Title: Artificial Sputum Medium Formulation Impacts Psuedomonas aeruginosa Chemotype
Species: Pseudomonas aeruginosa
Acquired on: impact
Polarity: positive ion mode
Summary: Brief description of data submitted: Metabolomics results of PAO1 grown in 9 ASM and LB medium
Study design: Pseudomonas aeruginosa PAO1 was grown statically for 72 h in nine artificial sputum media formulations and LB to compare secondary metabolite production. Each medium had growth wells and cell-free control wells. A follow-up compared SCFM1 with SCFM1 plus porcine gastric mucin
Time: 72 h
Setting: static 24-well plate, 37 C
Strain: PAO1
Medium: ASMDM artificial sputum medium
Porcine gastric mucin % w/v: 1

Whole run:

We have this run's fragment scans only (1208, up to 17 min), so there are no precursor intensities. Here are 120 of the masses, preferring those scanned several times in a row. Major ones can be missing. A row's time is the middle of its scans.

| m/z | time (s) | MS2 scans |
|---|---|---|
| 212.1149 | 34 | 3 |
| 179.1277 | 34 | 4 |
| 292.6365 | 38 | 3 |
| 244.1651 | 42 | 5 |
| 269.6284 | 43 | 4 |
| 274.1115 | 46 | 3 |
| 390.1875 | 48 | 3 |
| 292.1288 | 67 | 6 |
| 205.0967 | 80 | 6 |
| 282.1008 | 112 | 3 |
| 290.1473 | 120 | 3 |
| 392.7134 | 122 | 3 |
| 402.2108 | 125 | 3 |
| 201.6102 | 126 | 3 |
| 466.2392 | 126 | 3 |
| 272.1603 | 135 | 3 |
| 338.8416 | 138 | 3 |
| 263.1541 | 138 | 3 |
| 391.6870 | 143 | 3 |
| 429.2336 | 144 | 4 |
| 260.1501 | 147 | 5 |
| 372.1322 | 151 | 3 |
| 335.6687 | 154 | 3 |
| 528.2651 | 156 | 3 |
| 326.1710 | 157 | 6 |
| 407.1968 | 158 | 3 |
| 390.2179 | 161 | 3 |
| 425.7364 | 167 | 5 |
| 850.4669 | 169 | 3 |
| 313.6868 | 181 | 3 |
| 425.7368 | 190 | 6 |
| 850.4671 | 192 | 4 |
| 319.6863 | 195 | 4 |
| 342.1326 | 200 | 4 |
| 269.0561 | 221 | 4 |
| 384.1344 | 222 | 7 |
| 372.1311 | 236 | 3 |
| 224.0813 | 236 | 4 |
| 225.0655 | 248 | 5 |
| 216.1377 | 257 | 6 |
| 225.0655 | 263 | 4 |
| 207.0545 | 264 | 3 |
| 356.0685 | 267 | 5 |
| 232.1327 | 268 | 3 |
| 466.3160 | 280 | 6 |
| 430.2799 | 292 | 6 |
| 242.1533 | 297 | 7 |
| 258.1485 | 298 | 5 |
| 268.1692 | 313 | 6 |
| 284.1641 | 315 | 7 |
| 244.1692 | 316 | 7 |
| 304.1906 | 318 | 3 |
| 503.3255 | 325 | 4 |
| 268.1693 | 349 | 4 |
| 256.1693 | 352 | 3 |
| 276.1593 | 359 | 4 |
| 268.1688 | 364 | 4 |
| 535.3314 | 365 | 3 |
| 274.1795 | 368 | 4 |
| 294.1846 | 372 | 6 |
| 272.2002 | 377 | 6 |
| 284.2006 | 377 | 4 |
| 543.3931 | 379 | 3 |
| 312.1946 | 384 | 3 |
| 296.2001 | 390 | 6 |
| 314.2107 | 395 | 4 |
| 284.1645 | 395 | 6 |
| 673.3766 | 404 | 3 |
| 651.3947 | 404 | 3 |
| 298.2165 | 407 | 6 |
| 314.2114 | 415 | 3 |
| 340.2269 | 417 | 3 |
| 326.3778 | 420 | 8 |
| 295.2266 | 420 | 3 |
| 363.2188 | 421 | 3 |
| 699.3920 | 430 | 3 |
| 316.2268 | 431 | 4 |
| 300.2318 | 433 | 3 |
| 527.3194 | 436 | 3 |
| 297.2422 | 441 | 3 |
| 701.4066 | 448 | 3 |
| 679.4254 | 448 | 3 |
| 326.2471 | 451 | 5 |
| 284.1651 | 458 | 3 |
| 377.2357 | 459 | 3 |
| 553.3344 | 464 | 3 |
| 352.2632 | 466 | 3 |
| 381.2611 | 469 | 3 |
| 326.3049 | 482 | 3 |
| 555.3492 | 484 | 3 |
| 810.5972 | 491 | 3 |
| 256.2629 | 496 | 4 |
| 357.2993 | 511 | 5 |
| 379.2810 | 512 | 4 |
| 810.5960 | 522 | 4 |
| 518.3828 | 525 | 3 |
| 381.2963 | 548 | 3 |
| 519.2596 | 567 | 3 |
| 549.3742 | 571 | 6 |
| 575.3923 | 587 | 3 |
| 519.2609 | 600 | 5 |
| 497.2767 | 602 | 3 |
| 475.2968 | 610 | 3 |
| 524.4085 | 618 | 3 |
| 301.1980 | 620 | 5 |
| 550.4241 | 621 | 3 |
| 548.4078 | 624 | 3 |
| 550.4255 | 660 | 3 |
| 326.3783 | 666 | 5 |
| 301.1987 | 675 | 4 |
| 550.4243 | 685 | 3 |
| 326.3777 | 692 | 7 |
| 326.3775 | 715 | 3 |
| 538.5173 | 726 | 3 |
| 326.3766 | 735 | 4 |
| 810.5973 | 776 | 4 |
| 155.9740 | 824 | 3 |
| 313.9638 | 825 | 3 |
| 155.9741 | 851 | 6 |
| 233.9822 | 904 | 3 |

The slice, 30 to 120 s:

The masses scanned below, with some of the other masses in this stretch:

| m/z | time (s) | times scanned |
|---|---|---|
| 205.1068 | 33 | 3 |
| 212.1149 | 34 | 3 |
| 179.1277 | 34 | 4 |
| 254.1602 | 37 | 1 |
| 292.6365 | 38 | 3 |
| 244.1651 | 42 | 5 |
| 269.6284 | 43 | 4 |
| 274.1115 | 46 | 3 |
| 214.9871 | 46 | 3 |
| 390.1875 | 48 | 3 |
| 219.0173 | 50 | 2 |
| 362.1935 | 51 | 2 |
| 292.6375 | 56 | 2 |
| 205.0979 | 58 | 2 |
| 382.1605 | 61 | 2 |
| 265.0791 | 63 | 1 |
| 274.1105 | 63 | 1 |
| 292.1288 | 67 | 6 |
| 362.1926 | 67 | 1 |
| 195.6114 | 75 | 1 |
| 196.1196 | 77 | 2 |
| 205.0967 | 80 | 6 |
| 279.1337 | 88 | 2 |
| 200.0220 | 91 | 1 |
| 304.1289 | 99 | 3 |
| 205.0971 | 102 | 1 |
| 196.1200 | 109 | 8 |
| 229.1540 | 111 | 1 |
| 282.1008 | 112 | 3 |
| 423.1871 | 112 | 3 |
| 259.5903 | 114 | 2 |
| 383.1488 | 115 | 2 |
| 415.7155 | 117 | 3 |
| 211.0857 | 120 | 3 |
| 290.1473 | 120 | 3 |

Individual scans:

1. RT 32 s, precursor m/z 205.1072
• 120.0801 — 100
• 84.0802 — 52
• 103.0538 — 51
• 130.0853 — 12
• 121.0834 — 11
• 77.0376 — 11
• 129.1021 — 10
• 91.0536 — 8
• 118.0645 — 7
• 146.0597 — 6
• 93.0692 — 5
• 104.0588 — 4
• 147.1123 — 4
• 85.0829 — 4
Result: Ranked ion formulas (unconfirmed): C10H13N4O+ 0.30. Fragments with one fitting formula: 129.1021 C6H13N2O+, 120.0801 C8H10N+, 118.0645 C8H8N+, 84.0802 C5H10N+.

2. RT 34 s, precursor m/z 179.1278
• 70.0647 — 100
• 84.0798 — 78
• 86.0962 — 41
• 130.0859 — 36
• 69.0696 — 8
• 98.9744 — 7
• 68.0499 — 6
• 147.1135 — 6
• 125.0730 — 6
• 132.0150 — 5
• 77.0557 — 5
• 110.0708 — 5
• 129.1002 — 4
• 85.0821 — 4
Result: Ranked ion formulas (unconfirmed): C9H15N4+ 0.29. Fragments with one fitting formula: 86.0962 C5H12N+, 84.0798 C5H10N+, 70.0647 C4H8N+, 68.0499 C4H6N+.

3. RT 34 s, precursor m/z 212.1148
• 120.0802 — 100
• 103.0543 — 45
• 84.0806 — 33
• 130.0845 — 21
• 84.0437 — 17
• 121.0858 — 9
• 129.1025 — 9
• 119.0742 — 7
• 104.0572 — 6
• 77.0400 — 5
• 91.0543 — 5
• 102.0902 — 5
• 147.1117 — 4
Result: Fragments with one fitting formula: 129.1025 C6H13N2O+, 120.0802 C8H10N+, 103.0543 C8H7+, 91.0543 C7H7+, 84.0806 C5H10N+.

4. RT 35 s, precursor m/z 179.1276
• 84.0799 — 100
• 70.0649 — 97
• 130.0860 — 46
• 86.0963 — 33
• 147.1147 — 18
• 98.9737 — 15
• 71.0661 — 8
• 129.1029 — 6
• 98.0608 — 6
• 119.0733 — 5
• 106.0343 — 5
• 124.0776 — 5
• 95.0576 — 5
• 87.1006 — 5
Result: Fragments with one fitting formula: 86.0963 C5H12N+, 84.0799 C5H10N+, 70.0649 C4H8N+.

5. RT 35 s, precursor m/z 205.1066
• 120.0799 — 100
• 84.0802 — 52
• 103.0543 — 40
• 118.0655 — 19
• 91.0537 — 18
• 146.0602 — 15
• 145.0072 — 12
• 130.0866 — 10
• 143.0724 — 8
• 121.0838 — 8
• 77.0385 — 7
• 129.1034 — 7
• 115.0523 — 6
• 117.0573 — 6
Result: Ranked ion formulas (unconfirmed): C10H13N4O+ 0.11. Fragments with one fitting formula: 130.0866 C6H12NO2+, 120.0799 C8H10N+, 84.0802 C5H10N+.

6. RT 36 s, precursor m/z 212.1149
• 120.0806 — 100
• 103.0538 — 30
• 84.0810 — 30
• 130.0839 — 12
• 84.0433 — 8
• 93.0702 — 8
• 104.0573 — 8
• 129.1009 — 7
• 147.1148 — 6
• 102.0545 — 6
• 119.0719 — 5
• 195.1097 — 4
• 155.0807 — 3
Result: Fragments with one fitting formula: 120.0806 C8H10N+, 103.0538 C8H7+, 93.0702 C7H9+, 84.0810 C5H10N+.

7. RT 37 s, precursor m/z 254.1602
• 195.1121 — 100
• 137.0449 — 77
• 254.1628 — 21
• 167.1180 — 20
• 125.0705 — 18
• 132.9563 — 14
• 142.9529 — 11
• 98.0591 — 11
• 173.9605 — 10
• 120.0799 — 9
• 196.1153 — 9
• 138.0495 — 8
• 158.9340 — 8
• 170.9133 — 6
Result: Ion C11H20N5O2+, likely [M+H]+ of C11H19N5O2; structure open. Confidence 0.90. Likely class: Carboxylic acids and derivatives.
Candidates for C11H19N5O2 [M+H]+, with the chance of each: Verpacamide A, NC(N)=NCCCC1NC(=O)C2CCCN2C1=O 51%; something else 49%

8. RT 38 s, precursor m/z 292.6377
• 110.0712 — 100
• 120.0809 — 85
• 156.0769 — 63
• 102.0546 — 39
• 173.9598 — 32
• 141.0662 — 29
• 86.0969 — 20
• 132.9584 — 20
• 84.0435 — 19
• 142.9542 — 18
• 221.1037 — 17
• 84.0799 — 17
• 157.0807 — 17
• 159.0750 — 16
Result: Fragments with one fitting formula: 86.0969 C5H12N+, 84.0799 C5H10N+, 84.0435 C4H6NO+.

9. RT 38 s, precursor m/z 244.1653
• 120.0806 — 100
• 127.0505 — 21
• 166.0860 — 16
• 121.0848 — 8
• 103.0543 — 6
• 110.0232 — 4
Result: Ranked ion formulas (unconfirmed): C11H22N3O3+ 0.27. Fragments with one fitting formula: 120.0806 C8H10N+.

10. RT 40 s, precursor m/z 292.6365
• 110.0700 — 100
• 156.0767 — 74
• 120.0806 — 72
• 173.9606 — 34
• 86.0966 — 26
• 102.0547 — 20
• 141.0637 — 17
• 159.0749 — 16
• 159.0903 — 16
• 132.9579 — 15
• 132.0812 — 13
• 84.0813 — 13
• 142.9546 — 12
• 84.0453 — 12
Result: Fragments with one fitting formula: 86.0966 C5H12N+, 84.0813 C5H10N+.

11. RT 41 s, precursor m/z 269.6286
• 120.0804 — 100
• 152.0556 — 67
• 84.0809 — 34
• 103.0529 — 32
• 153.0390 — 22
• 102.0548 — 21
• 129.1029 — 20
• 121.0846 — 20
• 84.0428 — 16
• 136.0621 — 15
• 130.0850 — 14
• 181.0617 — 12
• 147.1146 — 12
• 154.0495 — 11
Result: No confident match or formula.

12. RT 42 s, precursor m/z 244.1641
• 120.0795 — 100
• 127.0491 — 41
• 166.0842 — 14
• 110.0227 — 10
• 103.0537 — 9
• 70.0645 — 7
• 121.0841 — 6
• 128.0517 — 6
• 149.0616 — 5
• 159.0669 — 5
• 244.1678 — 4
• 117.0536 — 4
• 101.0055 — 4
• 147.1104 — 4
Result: Fragments with one fitting formula: 127.0491 C5H7N2O2+, 70.0645 C4H8N+.

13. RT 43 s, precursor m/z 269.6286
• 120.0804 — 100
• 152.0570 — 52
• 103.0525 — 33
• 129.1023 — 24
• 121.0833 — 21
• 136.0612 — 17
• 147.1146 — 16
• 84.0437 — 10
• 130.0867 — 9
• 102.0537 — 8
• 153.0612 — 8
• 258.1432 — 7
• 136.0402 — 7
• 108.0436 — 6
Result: Unknown.

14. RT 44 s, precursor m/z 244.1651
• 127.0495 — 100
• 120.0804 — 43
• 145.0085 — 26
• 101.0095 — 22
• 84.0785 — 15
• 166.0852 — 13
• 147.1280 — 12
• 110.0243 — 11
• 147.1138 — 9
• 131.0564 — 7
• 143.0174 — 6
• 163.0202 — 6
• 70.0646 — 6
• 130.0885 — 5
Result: Ion formula probably C11H22N3O3+. Confidence 0.54.

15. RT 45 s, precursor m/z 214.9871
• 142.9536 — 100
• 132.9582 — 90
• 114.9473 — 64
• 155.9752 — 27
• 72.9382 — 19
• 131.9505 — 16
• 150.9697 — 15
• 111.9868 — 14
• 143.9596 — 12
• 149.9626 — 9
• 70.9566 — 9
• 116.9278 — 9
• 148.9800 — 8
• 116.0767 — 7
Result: Likely inorganic or metal-containing ion. Confidence 0.80.

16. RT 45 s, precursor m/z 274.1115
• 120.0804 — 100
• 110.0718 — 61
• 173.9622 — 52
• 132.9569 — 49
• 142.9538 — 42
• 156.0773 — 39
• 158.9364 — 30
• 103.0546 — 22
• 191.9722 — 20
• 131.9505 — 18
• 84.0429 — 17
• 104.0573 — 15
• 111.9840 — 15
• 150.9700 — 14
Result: Fragments with one fitting formula: 120.0804 C8H10N+, 103.0546 C8H7+.

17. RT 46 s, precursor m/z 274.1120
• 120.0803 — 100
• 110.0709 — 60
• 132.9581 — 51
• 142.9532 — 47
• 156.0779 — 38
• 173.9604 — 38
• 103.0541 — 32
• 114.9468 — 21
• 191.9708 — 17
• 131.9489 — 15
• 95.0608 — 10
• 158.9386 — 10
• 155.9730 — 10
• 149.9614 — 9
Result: Fragments with one fitting formula: 120.0803 C8H10N+, 110.0709 C5H8N3+, 103.0541 C8H7+, 95.0608 C5H7N2+.

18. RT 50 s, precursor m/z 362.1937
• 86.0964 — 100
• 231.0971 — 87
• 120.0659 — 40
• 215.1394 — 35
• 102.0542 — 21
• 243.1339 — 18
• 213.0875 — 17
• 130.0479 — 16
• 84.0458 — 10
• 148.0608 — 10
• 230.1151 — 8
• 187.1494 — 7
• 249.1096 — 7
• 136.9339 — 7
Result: Ion C15H28N3O7+, likely [M+H]+ of C15H27N3O7; structure open. Confidence 0.95. Likely class: Polypeptides.

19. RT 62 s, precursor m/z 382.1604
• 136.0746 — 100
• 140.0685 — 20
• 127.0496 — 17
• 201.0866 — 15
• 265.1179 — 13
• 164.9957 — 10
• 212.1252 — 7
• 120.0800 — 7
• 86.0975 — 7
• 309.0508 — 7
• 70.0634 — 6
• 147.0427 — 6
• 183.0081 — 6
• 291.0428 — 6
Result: Ion formula probably C17H24N3O7+. Confidence 0.53.

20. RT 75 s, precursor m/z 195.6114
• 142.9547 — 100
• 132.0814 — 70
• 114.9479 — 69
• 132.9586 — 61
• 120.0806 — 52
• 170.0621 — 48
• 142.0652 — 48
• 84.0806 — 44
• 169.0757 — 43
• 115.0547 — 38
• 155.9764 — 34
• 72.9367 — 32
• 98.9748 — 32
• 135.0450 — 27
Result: Unknown.

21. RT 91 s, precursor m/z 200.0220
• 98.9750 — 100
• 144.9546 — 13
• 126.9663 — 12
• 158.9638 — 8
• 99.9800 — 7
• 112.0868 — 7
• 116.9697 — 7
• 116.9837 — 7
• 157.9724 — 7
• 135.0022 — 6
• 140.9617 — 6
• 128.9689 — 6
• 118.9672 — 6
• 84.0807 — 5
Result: Likely inorganic or metal-containing ion. Confidence 0.80.

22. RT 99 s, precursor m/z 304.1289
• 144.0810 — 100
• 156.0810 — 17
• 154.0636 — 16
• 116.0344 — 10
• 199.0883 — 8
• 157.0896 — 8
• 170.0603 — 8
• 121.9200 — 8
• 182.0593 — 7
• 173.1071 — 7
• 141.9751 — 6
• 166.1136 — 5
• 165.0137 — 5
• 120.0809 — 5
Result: Ion formula probably C15H18N3O4+. Confidence 0.52.
Candidates for C15H17N3O4 [M+H]+, with the chance of each: N-[(2-methyl-1H-indol-1-yl)acetyl]glycylglycine, Cc1cc2ccccc2n1CC(=O)NCC(=O)NCC(=O)O 16%; N-[(4-methyl-1H-indol-1-yl)acetyl]glycylglycine, Cc1cccc2c1ccn2CC(=O)NCC(=O)NCC(=O)O 10%; something else 74%

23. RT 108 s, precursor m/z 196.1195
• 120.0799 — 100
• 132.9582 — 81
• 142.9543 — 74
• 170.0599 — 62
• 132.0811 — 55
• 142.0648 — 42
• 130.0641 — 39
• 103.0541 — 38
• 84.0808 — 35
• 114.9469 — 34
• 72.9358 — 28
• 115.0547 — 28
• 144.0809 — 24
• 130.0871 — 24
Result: Fragments with one fitting formula: 120.0799 C8H10N+.

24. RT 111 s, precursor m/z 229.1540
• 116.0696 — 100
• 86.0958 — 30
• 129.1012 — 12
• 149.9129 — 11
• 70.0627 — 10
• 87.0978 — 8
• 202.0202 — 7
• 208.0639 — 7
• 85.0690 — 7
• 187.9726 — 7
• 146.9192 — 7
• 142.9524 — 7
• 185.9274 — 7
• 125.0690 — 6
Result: Ion C11H21N2O3+, likely [M+H]+ of C11H20N2O3; structure open. Confidence 0.97. Likely class: Carboxylic acids and derivatives.

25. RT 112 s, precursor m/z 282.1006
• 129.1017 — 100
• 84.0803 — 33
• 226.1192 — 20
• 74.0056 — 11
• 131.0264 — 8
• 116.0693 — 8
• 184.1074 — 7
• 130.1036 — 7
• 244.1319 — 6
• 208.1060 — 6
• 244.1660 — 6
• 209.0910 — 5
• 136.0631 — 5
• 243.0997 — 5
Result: Fragments with one fitting formula: 84.0803 C5H10N+.

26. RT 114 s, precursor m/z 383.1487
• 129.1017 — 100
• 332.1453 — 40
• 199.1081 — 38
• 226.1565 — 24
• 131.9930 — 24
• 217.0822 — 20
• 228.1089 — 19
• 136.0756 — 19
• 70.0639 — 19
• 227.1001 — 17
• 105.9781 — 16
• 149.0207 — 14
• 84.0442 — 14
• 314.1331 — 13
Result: Fragments with one fitting formula: 136.0756 C8H10NO+, 84.0442 C4H6NO+.

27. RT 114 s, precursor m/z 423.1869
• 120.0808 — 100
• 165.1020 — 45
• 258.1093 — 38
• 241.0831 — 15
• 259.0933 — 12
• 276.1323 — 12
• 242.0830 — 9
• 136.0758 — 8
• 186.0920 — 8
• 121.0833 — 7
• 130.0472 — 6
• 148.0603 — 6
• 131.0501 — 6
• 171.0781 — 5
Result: Tentatively Phe-Gln-Glu, NC(=O)CCC(NC(=O)C(N)Cc1ccccc1)C(=O)NC(CCC(=O)O)C(=O)O or a related isomer (C19H26N4O7, [M+H]+). Confidence 0.68. Likely class: Polypeptides.

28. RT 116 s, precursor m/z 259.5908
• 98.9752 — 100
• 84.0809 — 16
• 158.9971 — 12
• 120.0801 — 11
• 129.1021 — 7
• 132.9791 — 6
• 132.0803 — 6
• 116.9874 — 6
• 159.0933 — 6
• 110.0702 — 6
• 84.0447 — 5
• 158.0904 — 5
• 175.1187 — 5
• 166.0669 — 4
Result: No confident match or formula.

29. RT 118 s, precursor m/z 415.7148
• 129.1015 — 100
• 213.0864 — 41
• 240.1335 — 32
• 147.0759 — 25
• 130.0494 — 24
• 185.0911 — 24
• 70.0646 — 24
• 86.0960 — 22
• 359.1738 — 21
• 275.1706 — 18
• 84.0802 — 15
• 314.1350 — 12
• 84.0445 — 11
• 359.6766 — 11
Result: Fragments with one fitting formula: 147.0759 C5H11N2O3+, 130.0494 C5H8NO3+, 86.0960 C5H12N+, 84.0802 C5H10N+, 70.0646 C4H8N+.

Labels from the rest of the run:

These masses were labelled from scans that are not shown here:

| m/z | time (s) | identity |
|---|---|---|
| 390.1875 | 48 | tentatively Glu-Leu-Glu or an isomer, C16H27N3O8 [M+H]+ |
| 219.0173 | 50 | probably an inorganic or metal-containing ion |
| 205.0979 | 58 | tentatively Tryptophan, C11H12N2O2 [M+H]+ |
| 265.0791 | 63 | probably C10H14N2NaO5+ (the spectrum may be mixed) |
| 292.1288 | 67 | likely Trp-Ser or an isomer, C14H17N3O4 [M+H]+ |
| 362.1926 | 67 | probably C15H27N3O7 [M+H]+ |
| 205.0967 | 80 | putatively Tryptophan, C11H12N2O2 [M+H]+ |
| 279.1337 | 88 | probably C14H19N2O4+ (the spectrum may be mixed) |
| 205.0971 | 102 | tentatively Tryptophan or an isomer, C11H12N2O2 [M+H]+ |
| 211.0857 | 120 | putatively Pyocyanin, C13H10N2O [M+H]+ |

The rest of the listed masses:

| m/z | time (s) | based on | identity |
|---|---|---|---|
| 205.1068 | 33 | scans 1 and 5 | unknown |
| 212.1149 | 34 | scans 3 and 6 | unknown |
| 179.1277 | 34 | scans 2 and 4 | unknown |
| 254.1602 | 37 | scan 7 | probably C11H19N5O2 [M+H]+ |
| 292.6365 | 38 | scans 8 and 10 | unknown |
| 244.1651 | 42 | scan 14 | tentatively C11H22N3O3+ |
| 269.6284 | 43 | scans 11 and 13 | unknown |
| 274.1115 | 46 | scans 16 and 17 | unknown |
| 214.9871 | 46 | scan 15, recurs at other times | probably an inorganic or metal-containing ion (perhaps background, or a peak's tail) |
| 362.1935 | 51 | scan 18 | probably C15H27N3O7 [M+H]+ |
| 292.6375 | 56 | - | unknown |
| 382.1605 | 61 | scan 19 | tentatively C17H24N3O7+ |
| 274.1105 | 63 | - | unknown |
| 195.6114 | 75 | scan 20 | unknown |
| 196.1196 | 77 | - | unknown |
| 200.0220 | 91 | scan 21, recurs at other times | probably an inorganic or metal-containing ion (perhaps background, or a peak's tail) |
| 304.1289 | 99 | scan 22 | tentatively C15H18N3O4+ |
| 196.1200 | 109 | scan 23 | unknown |
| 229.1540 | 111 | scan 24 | probably C11H20N2O3 [M+H]+ |
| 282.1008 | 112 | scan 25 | unknown |
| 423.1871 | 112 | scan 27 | tentatively Phe-Gln-Glu or an isomer, C19H26N4O7 [M+H]+ |
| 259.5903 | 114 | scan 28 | unknown |
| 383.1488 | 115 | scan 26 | unknown |
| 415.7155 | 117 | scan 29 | unknown |
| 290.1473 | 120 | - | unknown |